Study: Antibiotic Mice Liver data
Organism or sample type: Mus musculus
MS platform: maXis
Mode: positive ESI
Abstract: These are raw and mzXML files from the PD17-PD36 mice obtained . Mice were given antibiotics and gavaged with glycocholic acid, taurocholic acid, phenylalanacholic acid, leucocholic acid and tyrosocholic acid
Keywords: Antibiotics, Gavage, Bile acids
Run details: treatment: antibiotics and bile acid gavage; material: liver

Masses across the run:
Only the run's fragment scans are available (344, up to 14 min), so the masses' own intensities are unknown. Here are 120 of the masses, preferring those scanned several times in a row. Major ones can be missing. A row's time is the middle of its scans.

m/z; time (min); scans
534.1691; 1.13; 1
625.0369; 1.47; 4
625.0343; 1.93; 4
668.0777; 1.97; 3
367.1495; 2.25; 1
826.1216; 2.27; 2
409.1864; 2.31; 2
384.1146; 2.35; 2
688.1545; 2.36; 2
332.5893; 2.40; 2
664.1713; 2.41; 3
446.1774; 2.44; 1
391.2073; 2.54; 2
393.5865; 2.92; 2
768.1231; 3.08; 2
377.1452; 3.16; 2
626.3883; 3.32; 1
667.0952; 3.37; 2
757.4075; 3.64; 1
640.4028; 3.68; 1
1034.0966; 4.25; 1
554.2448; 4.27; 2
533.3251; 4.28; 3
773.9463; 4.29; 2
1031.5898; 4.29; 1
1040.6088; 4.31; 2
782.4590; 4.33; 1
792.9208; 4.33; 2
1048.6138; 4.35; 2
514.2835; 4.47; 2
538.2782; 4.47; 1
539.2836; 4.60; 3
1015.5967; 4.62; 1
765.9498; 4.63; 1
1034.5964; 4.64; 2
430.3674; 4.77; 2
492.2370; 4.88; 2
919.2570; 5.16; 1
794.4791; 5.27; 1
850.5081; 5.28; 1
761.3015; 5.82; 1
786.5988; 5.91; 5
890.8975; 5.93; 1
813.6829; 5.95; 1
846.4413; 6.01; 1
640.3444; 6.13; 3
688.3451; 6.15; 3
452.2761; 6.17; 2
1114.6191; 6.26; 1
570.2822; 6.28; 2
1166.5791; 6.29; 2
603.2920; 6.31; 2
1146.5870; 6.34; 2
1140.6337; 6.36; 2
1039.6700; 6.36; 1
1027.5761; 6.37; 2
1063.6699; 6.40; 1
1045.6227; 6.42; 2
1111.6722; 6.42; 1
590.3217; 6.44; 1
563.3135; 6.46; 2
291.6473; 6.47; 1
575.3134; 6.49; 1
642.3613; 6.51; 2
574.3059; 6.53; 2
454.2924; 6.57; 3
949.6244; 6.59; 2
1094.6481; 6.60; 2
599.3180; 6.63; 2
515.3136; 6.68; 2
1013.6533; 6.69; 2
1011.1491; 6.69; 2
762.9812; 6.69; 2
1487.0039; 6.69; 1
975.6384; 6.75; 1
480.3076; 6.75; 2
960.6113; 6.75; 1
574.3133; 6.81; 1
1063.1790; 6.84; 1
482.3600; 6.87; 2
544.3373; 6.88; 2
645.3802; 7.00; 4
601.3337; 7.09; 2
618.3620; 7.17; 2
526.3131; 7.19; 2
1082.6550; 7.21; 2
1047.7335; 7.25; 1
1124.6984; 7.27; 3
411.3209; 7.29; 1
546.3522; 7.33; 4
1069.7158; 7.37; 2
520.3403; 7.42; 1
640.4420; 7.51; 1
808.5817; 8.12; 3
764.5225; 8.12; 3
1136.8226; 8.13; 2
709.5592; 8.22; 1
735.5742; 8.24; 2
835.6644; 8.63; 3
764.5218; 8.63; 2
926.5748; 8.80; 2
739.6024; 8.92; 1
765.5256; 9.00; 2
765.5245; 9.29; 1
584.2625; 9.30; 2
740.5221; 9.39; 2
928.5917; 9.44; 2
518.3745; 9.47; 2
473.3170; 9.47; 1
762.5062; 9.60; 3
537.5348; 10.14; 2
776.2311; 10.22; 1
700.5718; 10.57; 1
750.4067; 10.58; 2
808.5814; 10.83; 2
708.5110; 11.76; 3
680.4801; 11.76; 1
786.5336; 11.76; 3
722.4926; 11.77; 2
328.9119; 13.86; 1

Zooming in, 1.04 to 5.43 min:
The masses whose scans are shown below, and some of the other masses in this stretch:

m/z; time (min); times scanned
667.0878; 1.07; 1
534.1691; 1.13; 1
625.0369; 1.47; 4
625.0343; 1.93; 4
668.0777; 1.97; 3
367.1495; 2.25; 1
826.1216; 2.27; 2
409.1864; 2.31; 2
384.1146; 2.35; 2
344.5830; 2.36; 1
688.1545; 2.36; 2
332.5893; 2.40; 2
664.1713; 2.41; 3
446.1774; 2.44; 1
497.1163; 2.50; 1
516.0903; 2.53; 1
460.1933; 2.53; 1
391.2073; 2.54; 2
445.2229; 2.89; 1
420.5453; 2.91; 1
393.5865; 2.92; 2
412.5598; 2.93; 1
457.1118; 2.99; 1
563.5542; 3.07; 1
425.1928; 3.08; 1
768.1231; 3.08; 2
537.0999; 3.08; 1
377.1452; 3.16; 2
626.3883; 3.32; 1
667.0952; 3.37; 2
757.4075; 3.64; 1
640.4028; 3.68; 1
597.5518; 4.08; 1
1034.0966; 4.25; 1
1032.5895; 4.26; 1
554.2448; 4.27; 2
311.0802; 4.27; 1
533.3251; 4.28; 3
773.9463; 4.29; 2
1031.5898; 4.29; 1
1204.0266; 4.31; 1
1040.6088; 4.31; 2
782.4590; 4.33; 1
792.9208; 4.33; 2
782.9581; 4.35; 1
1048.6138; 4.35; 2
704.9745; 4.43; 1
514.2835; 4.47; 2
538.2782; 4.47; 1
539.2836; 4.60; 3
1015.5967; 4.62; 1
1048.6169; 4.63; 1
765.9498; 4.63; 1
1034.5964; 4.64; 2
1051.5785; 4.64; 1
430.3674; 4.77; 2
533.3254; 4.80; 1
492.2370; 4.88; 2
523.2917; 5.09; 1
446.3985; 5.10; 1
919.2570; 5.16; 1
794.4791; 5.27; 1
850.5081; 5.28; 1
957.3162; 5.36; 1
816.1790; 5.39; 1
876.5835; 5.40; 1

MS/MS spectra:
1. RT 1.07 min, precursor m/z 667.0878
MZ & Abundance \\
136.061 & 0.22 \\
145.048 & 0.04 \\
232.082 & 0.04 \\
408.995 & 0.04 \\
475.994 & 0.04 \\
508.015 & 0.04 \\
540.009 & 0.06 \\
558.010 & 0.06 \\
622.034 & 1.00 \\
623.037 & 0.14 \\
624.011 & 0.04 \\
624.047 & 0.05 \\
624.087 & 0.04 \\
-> No confident formula. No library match.

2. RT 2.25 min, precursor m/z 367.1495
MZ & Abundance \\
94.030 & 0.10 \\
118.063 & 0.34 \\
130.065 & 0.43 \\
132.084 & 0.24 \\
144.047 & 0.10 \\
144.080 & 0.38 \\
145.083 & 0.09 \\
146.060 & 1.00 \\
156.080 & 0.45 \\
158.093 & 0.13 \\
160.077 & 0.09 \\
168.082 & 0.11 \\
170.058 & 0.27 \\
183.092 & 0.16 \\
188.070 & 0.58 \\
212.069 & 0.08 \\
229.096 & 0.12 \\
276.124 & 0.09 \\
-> [M+H]+ of C17H22N2O7; probably 1-beta-D-Glucopyranosyl-L-tryptophan, NC(Cc1cn(C2OC(CO)C(O)C(O)C2O)c2ccccc12)C(=O)O or a near isomer. Likely class: Nucleoside and nucleotide analogues.
Peak formulas, by exact mass: 130.065 C9H8N+ | 144.080 C10H10N+ | 146.060 C9H8NO+ | 156.080 C11H10N+ | 170.058 C8H10O4+• | 188.070 C11H10NO2+ | 229.096 C13H13N2O2+
Possible structures for C17H22N2O7 [M+H]+ (probability): 1-beta-D-Glucopyranosyl-L-tryptophan, NC(Cc1cn(C2OC(CO)C(O)C(O)C2O)c2ccccc12)C(=O)O: 0.33 | Tryptophan 2-C-mannoside, NC(Cc1c(C2OC(CO)C(O)C(O)C2O)[nH]c2ccccc12)C(=O)O: 0.25 | NC(Cc1c[nH]c2ccccc12)C(=O)OC1C(O)OC(CO)C(O)C1O: 0.05 | O=C(O)C(Cc1c[nH]c2ccccc12)NC1OC(CO)C(O)C(O)C1O: 0.03 | not listed: 0.34

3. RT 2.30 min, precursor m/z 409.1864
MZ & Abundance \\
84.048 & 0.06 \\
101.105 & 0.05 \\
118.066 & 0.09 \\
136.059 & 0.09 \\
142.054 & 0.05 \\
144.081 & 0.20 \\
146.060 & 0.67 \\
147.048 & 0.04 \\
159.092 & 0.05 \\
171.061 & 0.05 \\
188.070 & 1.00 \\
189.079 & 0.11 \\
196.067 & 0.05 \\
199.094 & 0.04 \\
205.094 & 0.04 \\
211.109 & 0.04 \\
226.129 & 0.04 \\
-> Composition C22H25N4O4+; not identified further.
Peak formulas, by exact mass: 136.059 C4H10NO4+ | 144.081 C10H10N+ | 146.060 C9H8NO+ | 188.070 C11H10NO2+ | 189.079 C11H11NO2+•

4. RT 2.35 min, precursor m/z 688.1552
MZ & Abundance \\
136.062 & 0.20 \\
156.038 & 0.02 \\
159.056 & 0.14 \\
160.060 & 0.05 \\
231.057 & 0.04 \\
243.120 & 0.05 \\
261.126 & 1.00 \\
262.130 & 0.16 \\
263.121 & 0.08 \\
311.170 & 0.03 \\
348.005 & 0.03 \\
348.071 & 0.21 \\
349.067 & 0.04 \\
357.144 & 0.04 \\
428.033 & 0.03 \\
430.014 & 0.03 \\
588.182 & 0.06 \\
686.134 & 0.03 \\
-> C21H35N7O13P2S, seen as [M+H]+; assigned to 3'-Dephosphocoenzyme A, CC(C)(COP(=O)(O)OP(=O)(O)OCC1OC(n2cnc3c(N)ncnc32)C(O)C1O)C(O)C(=O)NCCC(=O)NCCS. Likely class: Purine nucleotides.
Possible structures for C21H35N7O13P2S [M+H]+ (probability): 3'-Dephosphocoenzyme A, CC(C)(COP(=O)(O)OP(=O)(O)OCC1OC(n2cnc3c(N)ncnc32)C(O)C1O)C(O)C(=O)NCCC(=O)NCCS: 0.95 | not listed: 0.05

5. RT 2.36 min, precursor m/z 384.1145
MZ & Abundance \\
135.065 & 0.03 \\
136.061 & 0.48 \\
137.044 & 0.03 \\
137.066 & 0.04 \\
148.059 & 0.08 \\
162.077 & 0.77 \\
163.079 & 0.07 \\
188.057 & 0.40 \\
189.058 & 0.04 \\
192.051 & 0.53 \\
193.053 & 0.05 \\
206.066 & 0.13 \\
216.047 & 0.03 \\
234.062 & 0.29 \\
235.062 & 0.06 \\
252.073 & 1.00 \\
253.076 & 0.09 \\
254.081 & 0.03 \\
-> Putatively S-N6-succinyladenosine (C14H17N5O8, [M+H]+): n1cn(C2OC(CO)C(O)C2O)c2ncnc(NC(CC(=O)O)C(=O)O)c12 Isomers are not excluded.
Peak formulas, by exact mass: 162.077 C7H8N5+ | 192.051 C7H6N5O2+ | 234.062 C9H8N5O3+ | 252.073 C9H10N5O4+

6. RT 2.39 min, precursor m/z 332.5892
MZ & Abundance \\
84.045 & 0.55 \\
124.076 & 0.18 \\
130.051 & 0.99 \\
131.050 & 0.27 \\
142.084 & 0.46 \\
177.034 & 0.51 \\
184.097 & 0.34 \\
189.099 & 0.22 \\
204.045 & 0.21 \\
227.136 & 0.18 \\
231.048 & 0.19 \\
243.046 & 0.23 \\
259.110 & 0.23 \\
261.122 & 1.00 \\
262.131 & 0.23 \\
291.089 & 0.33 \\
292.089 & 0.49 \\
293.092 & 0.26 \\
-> Fragments with one fitting formula: 124.076 C7H10NO+. No confident formula. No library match.

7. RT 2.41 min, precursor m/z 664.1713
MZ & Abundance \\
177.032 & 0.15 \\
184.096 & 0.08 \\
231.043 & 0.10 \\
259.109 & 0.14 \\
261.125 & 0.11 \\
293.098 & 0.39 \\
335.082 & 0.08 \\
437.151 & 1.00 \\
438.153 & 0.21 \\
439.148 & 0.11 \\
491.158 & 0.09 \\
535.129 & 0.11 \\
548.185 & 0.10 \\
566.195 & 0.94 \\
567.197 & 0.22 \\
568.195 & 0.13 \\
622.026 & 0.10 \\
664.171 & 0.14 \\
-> Neutral losses: H3PO4 to 566.195, C5H7NO3 to 535.129. No confident formula. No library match.

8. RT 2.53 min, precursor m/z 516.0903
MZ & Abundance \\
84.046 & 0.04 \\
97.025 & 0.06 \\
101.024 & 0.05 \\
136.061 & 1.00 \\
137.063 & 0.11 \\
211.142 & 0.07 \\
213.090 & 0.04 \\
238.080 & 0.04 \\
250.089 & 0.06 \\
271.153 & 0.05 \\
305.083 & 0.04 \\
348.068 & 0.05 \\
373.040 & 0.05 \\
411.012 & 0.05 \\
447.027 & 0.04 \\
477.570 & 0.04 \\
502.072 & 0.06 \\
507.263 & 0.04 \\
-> Ion formula probably C14H24N5O12P2+. This scan alone may not settle the call.
Peak formulas, by exact mass: 136.061 C5H6N5+ | 373.040 C6H19N2O12P2+ | 502.072 C13H22N5O12P2+
Possible structures for C14H23N5O12P2 [M+H]+ (probability): CC(O)C(O)COP(=O)(O)OP(=O)(O)OCC1OC(n2cnc3c(N)ncnc32)C(O)C1O: 0.32 | not listed: 0.68

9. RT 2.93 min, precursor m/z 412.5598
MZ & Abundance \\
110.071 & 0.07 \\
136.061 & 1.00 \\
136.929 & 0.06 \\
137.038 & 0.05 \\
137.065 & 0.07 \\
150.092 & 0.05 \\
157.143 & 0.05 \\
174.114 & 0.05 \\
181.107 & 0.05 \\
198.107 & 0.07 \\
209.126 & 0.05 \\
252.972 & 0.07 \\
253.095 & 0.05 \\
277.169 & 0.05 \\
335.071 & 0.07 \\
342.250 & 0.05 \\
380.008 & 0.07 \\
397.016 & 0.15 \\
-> Fragments with one fitting formula: 136.061 C5H6N5+, 110.071 C5H8N3+. Commonly read as 136.061 (protonated adenine), though other structures fit. No confident formula. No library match.

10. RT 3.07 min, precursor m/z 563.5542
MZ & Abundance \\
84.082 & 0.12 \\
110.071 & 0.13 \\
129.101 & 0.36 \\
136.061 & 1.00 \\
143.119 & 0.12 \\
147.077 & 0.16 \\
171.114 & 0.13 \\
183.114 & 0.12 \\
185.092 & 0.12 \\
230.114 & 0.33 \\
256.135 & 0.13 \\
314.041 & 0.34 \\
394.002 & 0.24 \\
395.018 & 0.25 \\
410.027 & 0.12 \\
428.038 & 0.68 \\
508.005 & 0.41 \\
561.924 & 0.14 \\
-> Fragments with one fitting formula: 136.061 C5H6N5+, 110.071 C5H8N3+. Commonly read as 136.061 (protonated adenine), though other structures fit. No confident formula. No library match.

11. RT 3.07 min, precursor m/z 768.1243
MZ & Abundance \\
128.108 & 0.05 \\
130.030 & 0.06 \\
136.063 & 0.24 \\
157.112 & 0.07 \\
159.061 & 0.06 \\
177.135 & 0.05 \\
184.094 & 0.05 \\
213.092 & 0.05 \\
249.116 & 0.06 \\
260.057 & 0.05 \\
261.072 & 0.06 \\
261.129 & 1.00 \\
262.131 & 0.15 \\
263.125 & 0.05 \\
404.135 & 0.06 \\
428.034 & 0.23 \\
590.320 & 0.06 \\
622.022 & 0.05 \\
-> C21H36N7O16P3S, seen as [M+H]+; assigned to Coenzyme a, CC(C)(COP(=O)(O)OP(=O)(O)OCC1OC(n2cnc3c(N)ncnc32)C(O)C1OP(=O)(O)O)C(O)C(=O)NCCC(=O)NCCS. Likely class: Purine nucleotides.
Peak formulas, by exact mass: 177.135 C6H17N4O2+
Possible structures for C21H36N7O16P3S [M+H]+ (probability): Coenzyme a, CC(C)(COP(=O)(O)OP(=O)(O)OCC1OC(n2cnc3c(N)ncnc32)C(O)C1OP(=O)(O)O)C(O)C(=O)NCCC(=O)NCCS: 0.91 | not listed: 0.09

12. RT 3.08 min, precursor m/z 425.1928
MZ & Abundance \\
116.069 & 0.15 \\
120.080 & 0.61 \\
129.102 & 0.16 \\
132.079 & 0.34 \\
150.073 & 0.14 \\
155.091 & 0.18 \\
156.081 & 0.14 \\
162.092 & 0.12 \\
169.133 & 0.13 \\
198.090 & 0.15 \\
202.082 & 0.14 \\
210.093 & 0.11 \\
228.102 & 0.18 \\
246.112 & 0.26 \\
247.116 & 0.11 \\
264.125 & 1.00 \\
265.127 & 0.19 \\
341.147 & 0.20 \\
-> Fragments with one fitting formula: 156.081 C11H10N+, 129.102 C6H13N2O+, 120.080 C8H10N+. Commonly read as 120.080 (phenylalanine immonium), though other structures fit. No confident formula. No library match.

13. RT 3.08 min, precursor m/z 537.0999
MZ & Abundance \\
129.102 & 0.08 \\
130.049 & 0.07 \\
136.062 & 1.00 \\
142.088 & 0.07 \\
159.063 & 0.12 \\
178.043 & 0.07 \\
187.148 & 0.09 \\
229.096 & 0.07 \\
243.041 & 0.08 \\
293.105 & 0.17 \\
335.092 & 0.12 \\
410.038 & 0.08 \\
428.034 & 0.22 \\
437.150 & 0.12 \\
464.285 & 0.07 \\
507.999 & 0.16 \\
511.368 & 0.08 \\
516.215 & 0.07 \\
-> Fragments with one fitting formula: 130.049 C5H8NO3+, 129.102 C6H13N2O+. No confident formula. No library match.

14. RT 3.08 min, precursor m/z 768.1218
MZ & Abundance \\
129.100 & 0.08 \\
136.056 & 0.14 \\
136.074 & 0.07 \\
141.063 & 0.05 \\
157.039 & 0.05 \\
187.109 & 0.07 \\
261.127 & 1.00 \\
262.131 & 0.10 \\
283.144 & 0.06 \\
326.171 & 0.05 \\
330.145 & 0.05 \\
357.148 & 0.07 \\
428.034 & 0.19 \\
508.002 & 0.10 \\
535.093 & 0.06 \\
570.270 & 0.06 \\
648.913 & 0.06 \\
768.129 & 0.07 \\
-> [M+H]+ of C21H36N7O16P3S, probably Coenzyme a, CC(C)(COP(=O)(O)OP(=O)(O)OCC1OC(n2cnc3c(N)ncnc32)C(O)C1OP(=O)(O)O)C(O)C(=O)NCCC(=O)NCCS.
Possible structures for C21H36N7O16P3S [M+H]+ (probability): Coenzyme a, CC(C)(COP(=O)(O)OP(=O)(O)OCC1OC(n2cnc3c(N)ncnc32)C(O)C1OP(=O)(O)O)C(O)C(=O)NCCC(=O)NCCS: 0.80 | CC(C)(COP(=O)(O)OP(=O)(O)OCC1OC(n2cnc3c(N)ncnc32)C(OP(=O)(O)O)C1O)C(O)C(=O)NCCC(=O)NCCS: 0.12 | not listed: 0.08

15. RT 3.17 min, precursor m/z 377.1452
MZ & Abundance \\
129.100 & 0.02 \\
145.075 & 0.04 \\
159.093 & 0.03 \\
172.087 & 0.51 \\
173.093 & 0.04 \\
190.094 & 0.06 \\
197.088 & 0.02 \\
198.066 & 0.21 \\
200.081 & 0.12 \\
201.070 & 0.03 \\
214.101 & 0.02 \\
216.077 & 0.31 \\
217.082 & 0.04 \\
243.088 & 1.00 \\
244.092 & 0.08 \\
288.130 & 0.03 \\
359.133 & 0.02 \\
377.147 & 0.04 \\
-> Formula C17H20N4O6, ion [M+H]+. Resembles Riboflavin (Cc1cc2nc3c(=O)[nH]c(=O)nc-3n(CC(O)C(O)C(O)CO)c2cc1C) but not peak for peak; possibly an isomer. Class: Pteridines and derivatives.
Peak formulas, by exact mass: 145.075 C9H9N2+ | 172.087 C10H10N3+ | 198.066 C11H8N3O+ | 200.081 C11H10N3O+ | 216.077 C13H12O3+• | 243.088 C14H13NO3+• | 377.147 precursor

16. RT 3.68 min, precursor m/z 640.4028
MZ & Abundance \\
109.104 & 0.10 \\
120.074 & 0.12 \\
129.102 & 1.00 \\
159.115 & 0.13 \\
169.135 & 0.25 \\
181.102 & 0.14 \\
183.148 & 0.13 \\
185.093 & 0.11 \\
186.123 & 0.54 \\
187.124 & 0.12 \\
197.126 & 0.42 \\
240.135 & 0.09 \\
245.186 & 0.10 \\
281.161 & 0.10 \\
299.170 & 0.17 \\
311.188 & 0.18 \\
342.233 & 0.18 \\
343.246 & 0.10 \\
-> C30H54N7O8+; most likely C30H53N7O8 as [M+H]+. No structure assigned. Likely class: Polypeptides. This scan alone may not settle the call.
Peak formulas, by exact mass: 129.102 C6H13N2O+ | 183.148 C10H19N2O+ | 185.093 C11H11N3+• | 186.123 C8H16N3O2+ | 197.126 C8H15N5O+• | 311.188 C20H25NO2+• | 342.233 C12H32N5O6+ | 343.246 C19H35O5+

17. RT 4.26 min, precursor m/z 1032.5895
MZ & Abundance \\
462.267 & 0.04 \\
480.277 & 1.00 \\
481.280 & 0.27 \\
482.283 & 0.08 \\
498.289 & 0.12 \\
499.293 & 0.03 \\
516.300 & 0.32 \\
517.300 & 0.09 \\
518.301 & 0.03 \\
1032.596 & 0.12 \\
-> Ion formula probably C52H91N2O14S2+. What was isolated is the M+1 isotope of that ion.

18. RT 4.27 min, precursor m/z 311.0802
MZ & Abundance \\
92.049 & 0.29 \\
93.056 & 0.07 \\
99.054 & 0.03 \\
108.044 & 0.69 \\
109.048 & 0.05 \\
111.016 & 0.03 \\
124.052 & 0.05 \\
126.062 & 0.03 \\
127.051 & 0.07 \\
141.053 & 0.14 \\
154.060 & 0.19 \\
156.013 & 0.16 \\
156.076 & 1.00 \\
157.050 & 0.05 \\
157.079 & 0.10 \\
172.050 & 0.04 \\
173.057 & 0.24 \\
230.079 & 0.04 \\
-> Level 2: Sulfadimethoxine | C12H14N4O4S | [M+H]+ | COc1nc(NS(=O)(=O)c2ccc(N)cc2)cc(OC)n1 Ambiguous: Sulfadoxine (COc1ncnc(NS(=O)(=O)c2ccc(N)cc2)c1OC) fits too. (Benzenoids > Benzene and substituted derivatives).
Peak formulas, by exact mass: 92.049 C6H6N+ | 99.054 C4H7N2O+ | 108.044 C6H6NO+ | 127.051 C5H7N2O2+ | 154.060 C6H8N3O2+ | 156.076 C6H10N3O2+ | 157.050 C8H5N4+ | 173.057 C9H7N3O+•

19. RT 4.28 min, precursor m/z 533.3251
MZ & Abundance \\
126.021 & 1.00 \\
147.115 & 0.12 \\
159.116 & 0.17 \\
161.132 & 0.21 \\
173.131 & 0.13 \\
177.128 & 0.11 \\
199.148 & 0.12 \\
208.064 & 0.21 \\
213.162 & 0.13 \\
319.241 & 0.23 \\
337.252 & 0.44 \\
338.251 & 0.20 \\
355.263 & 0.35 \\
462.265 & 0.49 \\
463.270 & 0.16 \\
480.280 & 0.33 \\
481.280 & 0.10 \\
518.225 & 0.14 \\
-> [M+NH4]+ of C26H45NO7S. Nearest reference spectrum Taurocholic acid, CC(CCC(=O)NCCS(=O)(=O)O)C1CCC2C3C(O)CC4CC(O)CCC4(C)C3CC(O)C12C; the fit is partial, so an isomer is as likely. The isomer taurohyocholic acid (CC(CCC(=O)NCCS(=O)(=O)O)C1CCC2C3C(O)C(O)C4CC(O)CCC4(C)C3CCC12C) fits about as well.
Peak formulas, by exact mass: 126.021 C2H8NO3S+ | 159.116 C12H15+ | 161.132 C12H17+ | 199.148 C15H19+ | 213.162 C16H21+ | 462.265 C26H40NO4S+

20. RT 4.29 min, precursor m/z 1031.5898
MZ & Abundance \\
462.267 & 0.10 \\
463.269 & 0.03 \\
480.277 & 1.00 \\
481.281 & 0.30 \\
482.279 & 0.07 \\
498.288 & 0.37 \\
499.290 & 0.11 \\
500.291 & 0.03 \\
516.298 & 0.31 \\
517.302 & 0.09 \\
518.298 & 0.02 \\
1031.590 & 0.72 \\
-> Comes out with scan 19, and the two masses fit one molecule, C26H45NO7S, as [M+NH4]+ there and [2M+H]+ here. So this ion is probably C52H91N2O14S2+.

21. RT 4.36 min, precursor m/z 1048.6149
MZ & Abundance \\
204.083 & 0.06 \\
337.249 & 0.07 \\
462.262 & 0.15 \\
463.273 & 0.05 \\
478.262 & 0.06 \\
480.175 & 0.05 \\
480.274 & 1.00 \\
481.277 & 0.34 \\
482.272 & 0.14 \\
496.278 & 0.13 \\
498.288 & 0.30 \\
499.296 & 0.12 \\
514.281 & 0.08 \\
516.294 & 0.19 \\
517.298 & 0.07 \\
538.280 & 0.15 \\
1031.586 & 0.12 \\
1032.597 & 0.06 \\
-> [2M+NH4]+ of C26H45NO7S; probably Taurocholic acid, CC(CCC(=O)NCCS(=O)(=O)O)C1CCC2C3C(O)CC4CC(O)CCC4(C)C3CC(O)C12C or a near isomer. Likely class: Steroids and steroid derivatives. This ion alone may not settle the call.
Peak formulas, by exact mass: 204.083 C12H14NS+ | 337.249 C16H37N2O3S+ | 463.273 C32H35N2O+ | 1031.586 C52H91N2O14S2+

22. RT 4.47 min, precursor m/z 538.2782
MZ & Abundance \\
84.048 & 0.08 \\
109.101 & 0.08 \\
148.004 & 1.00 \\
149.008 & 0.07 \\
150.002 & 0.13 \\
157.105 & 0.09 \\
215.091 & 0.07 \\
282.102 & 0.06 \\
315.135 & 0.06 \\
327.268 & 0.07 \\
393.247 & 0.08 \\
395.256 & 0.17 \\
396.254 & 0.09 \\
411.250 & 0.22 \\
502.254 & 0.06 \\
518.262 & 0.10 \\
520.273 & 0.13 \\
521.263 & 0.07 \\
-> Ion formula probably C26H45NNaO7S+. Likely class: Steroids and steroid derivatives.
Peak formulas, by exact mass: 109.101 C8H13+ | 148.004 C2H7NNaO3S+ | 157.105 C9H17S+ | 215.091 C10H15O5+ | 327.268 C23H35O+

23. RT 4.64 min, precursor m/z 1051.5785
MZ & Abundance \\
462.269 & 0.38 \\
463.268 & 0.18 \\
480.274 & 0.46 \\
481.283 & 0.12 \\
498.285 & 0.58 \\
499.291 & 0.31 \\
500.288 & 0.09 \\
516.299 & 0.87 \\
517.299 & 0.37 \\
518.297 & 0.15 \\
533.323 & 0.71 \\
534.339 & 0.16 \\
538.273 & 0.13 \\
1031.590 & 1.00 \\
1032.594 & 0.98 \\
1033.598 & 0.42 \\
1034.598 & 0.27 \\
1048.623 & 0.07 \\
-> Ion formula probably C54H89N2O14P2+. This spectrum alone may not be enough to confirm it. Much of the strong signal is not assigned to this ion.

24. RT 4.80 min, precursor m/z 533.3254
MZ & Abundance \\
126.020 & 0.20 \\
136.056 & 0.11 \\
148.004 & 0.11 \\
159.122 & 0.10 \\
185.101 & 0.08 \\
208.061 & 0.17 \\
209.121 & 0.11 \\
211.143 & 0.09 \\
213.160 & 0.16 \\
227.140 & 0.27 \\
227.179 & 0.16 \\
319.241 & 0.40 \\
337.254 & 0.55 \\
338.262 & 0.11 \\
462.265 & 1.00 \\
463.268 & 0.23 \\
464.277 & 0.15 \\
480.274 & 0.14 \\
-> [M+NH4]+ of C26H45NO7S; probably Taurocholic acid, CC(CCC(=O)NCCS(=O)(=O)O)C1CCC2C3C(O)CC4CC(O)CCC4(C)C3CC(O)C12C or a near isomer.
Peak formulas, by exact mass: 211.143 C11H19N2O2+ | 227.179 C17H23+ | 337.254 C21H37OS+ | 462.265 C26H40NO4S+ | 480.274 C26H42NO5S+
Possible structures for C26H45NO7S [M+NH4]+ (probability): Taurocholic acid, CC(CCC(=O)NCCS(=O)(=O)O)C1CCC2C3C(O)CC4CC(O)CCC4(C)C3CC(O)C12C: 0.23 | CC(CCC(=O)NCCS(=O)(=O)O)C1CCC2C3(O)CCC4CC(O)CCC4(C)C3CC(O)C12C: 0.07 | CC(CCC(=O)NCCS(=O)(=O)O)C1CCC2C3CC(O)C4CC(O)CCC4(C)C3CC(O)C12C: 0.06 | taurohyocholic acid, CC(CCC(=O)NCCS(=O)(=O)O)C1CCC2C3C(O)C(O)C4CC(O)CCC4(C)C3CCC12C: 0.04 | not listed: 0.60

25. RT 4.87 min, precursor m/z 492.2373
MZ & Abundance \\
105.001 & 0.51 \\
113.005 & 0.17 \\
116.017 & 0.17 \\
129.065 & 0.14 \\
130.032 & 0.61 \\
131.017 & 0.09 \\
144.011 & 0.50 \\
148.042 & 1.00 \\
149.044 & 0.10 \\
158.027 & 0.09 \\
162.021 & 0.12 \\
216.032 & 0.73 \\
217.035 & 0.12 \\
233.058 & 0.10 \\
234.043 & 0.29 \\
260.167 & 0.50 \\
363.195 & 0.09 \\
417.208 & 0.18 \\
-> C21H38N3O8S+; most likely C21H37N3O8S as [M+H]+. No structure assigned. Likely class: Carboxylic acids and derivatives.
Peak formulas, by exact mass: 105.001 C3H5O2S+ | 113.005 C5H5OS+ | 116.017 C4H6NOS+ | 129.065 C5H9N2O2+ | 130.032 C5H8NOS+ | 131.017 C5H7O2S+ | 144.011 C5H6NO2S+ | 148.042 C5H10NO2S+ | 158.027 C6H8NO2S+ | 216.032 C8H10NO4S+ | 234.043 C8H12NO5S+ | 260.167 C13H26NO2S+ | 363.195 C16H31N2O5S+ | 417.208 C18H31N3O8+•
Possible structures for C21H37N3O8S [M+H]+ (probability): CCCCCCCCOC(=O)CCSCC(NC(=O)CCC(N)C(=O)O)C(=O)NCC(=O)O (in silico): 0.11 | CCCCC(CC)COC(=O)CCSCC(NC(=O)CCC(N)C(=O)O)C(=O)NCC(=O)O (in silico): 0.06 | not listed: 0.83

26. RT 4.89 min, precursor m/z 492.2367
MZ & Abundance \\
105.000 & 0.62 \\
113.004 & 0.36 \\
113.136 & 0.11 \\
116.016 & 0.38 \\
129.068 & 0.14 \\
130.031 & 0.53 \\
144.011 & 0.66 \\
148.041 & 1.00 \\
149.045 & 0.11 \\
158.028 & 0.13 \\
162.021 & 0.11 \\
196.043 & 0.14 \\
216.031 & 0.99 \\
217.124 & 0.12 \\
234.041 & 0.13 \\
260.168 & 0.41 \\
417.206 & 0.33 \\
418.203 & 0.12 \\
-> C21H38N3O8S+; most likely C21H37N3O8S as [M+H]+. No structure assigned. Likely class: Carboxylic acids and derivatives.
Peak formulas, by exact mass: 105.000 C3H5O2S+ | 113.004 C3H3N3S+• | 116.016 C4H6NOS+ | 130.031 C5H8NOS+ | 144.011 C5H6NO2S+ | 158.028 C2H8NO7+ | 162.021 C5H8NO3S+ | 260.168 C13H26NO2S+ | 417.206 C19H33N2O6S+
Possible structures for C21H37N3O8S [M+H]+ (probability): CCCCCCCCOC(=O)CCSCC(NC(=O)CCC(N)C(=O)O)C(=O)NCC(=O)O (in silico): 0.11 | CCCCC(CC)COC(=O)CCSCC(NC(=O)CCC(N)C(=O)O)C(=O)NCC(=O)O (in silico): 0.06 | not listed: 0.83

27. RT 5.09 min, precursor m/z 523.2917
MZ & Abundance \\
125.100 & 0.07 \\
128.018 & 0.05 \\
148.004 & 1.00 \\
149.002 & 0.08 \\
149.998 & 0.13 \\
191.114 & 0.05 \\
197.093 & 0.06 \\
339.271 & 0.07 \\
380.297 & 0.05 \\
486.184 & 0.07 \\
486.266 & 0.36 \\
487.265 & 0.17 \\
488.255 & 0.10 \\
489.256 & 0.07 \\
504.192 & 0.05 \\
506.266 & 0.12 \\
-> Neutral losses: NH3 to 506.266, H2O + NH3 to 488.255. No confident formula. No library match.

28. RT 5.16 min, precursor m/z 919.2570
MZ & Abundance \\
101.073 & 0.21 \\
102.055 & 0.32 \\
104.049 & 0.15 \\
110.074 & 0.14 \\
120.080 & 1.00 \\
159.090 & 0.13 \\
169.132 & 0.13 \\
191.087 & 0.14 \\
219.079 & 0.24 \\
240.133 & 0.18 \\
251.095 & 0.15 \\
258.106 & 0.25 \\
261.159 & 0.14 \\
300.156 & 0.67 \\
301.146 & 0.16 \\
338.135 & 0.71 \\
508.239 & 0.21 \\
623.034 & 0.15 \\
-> Fragments with one fitting formula: 120.080 C8H10N+, 104.049 C7H6N+, 102.055 C4H8NO2+. Commonly read as 120.080 (phenylalanine immonium), though other structures fit. No confident formula. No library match.

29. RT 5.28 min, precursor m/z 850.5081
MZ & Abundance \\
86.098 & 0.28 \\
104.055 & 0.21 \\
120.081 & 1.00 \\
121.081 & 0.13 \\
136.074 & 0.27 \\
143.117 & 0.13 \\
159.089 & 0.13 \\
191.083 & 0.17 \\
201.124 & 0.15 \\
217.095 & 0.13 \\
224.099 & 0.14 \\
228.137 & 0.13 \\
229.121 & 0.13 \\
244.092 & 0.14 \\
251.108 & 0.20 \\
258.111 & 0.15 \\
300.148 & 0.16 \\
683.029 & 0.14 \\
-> Fragments with one fitting formula: 120.081 C8H10N+. Commonly read as 120.081 (phenylalanine immonium), though other structures fit. No confident formula. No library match.

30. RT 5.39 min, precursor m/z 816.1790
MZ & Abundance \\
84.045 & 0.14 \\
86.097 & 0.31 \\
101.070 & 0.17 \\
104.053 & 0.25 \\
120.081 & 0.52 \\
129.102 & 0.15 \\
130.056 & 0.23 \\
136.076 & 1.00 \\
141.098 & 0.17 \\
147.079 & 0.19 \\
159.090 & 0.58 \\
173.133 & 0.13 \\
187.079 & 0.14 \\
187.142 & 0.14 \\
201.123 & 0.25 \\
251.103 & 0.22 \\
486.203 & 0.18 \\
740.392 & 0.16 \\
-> Fragments with one fitting formula: 136.076 C8H10NO+, 129.102 C6H13N2O+, 120.081 C8H10N+, 84.045 C4H6NO+. Commonly read as 136.076 (tyrosine immonium), 120.081 (phenylalanine immonium), though other structures fit. No confident formula. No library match.

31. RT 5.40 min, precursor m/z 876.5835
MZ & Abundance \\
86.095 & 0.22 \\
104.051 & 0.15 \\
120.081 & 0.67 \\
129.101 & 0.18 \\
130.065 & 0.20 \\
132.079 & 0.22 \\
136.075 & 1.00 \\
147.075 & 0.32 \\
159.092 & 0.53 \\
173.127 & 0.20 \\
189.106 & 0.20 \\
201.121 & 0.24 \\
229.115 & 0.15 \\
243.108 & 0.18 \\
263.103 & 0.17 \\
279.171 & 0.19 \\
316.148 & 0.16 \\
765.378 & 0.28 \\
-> Fragments with one fitting formula: 159.092 C10H11N2+, 136.075 C8H10NO+, 130.065 C9H8N+. Commonly read as 159.092 (tryptophan immonium), 136.075 (tyrosine immonium), 130.065 (indole methylene), though other structures fit. No confident formula. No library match.

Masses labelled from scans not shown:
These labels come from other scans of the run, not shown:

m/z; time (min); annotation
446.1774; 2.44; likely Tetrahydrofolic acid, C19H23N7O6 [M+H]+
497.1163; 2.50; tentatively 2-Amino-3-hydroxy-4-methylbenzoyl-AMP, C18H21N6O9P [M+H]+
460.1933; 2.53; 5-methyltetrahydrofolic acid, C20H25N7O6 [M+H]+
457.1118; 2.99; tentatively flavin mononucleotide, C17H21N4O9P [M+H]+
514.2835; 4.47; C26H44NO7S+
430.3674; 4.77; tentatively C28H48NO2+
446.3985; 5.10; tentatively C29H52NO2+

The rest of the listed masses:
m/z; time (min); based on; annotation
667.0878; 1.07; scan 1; unlabelled
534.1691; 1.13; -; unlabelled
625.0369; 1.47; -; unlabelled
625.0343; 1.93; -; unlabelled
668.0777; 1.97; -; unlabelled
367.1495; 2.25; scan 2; likely 1-beta-D-Glucopyranosyl-L-tryptophan or an isomer, C17H22N2O7 [M+H]+
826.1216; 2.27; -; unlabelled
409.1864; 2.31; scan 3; C22H25N4O4+
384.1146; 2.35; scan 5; putatively S-N6-succinyladenosine, C14H17N5O8 [M+H]+
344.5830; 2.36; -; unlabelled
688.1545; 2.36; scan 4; 3'-Dephosphocoenzyme A, C21H35N7O13P2S [M+H]+
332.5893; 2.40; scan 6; unlabelled
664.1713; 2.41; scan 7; unlabelled
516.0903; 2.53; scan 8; tentatively C14H24N5O12P2+
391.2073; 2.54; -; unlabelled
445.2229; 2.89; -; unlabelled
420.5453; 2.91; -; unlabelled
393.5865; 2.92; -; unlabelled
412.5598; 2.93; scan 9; unlabelled
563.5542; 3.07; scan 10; unlabelled
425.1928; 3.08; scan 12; unlabelled
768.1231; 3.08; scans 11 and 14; Coenzyme a, C21H36N7O16P3S [M+H]+
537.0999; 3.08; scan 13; unlabelled
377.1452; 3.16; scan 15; tentatively Riboflavin or an isomer, C17H20N4O6 [M+H]+
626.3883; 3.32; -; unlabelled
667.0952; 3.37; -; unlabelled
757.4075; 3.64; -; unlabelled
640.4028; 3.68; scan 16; probably C30H53N7O8 [M+H]+
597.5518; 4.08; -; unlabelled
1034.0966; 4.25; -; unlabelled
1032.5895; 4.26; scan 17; perhaps an isotope peak of C52H91N2O14S2+
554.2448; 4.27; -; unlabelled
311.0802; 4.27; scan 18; putatively Sulfadimethoxine or an isomer, C12H14N4O4S [M+H]+, often an added standard
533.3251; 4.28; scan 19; tentatively Taurocholic acid or an isomer, C26H45NO7S [M+NH4]+
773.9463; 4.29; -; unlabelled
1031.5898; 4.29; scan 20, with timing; probably [2M+H]+ of the molecule that gives 1048.6138 (likely Taurocholic acid or an isomer)
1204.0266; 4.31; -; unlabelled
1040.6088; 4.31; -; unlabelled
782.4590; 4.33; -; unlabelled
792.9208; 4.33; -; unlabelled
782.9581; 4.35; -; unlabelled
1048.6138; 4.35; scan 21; likely Taurocholic acid or an isomer, C26H45NO7S [2M+NH4]+
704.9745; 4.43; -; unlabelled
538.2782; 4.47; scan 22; tentatively C26H45NNaO7S+
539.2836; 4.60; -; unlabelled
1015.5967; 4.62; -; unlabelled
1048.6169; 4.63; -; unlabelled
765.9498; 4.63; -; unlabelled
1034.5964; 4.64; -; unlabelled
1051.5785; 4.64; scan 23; tentatively C54H89N2O14P2+ (the spectrum may be mixed)
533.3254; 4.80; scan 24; likely Taurocholic acid or an isomer, C26H45NO7S [M+NH4]+
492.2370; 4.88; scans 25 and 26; probably C21H37N3O8S [M+H]+
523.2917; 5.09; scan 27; unlabelled
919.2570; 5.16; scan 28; unlabelled
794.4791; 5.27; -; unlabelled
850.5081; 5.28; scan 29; unlabelled
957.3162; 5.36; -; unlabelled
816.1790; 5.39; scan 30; unlabelled
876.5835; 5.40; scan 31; unlabelled

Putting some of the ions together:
- At 4.35 min, 2 masses probably come from one molecule, likely Taurocholic acid or an isomer (C26H45NO7S): 1048.6138 [2M+NH4]+ and 1031.5898 [2M+H]+.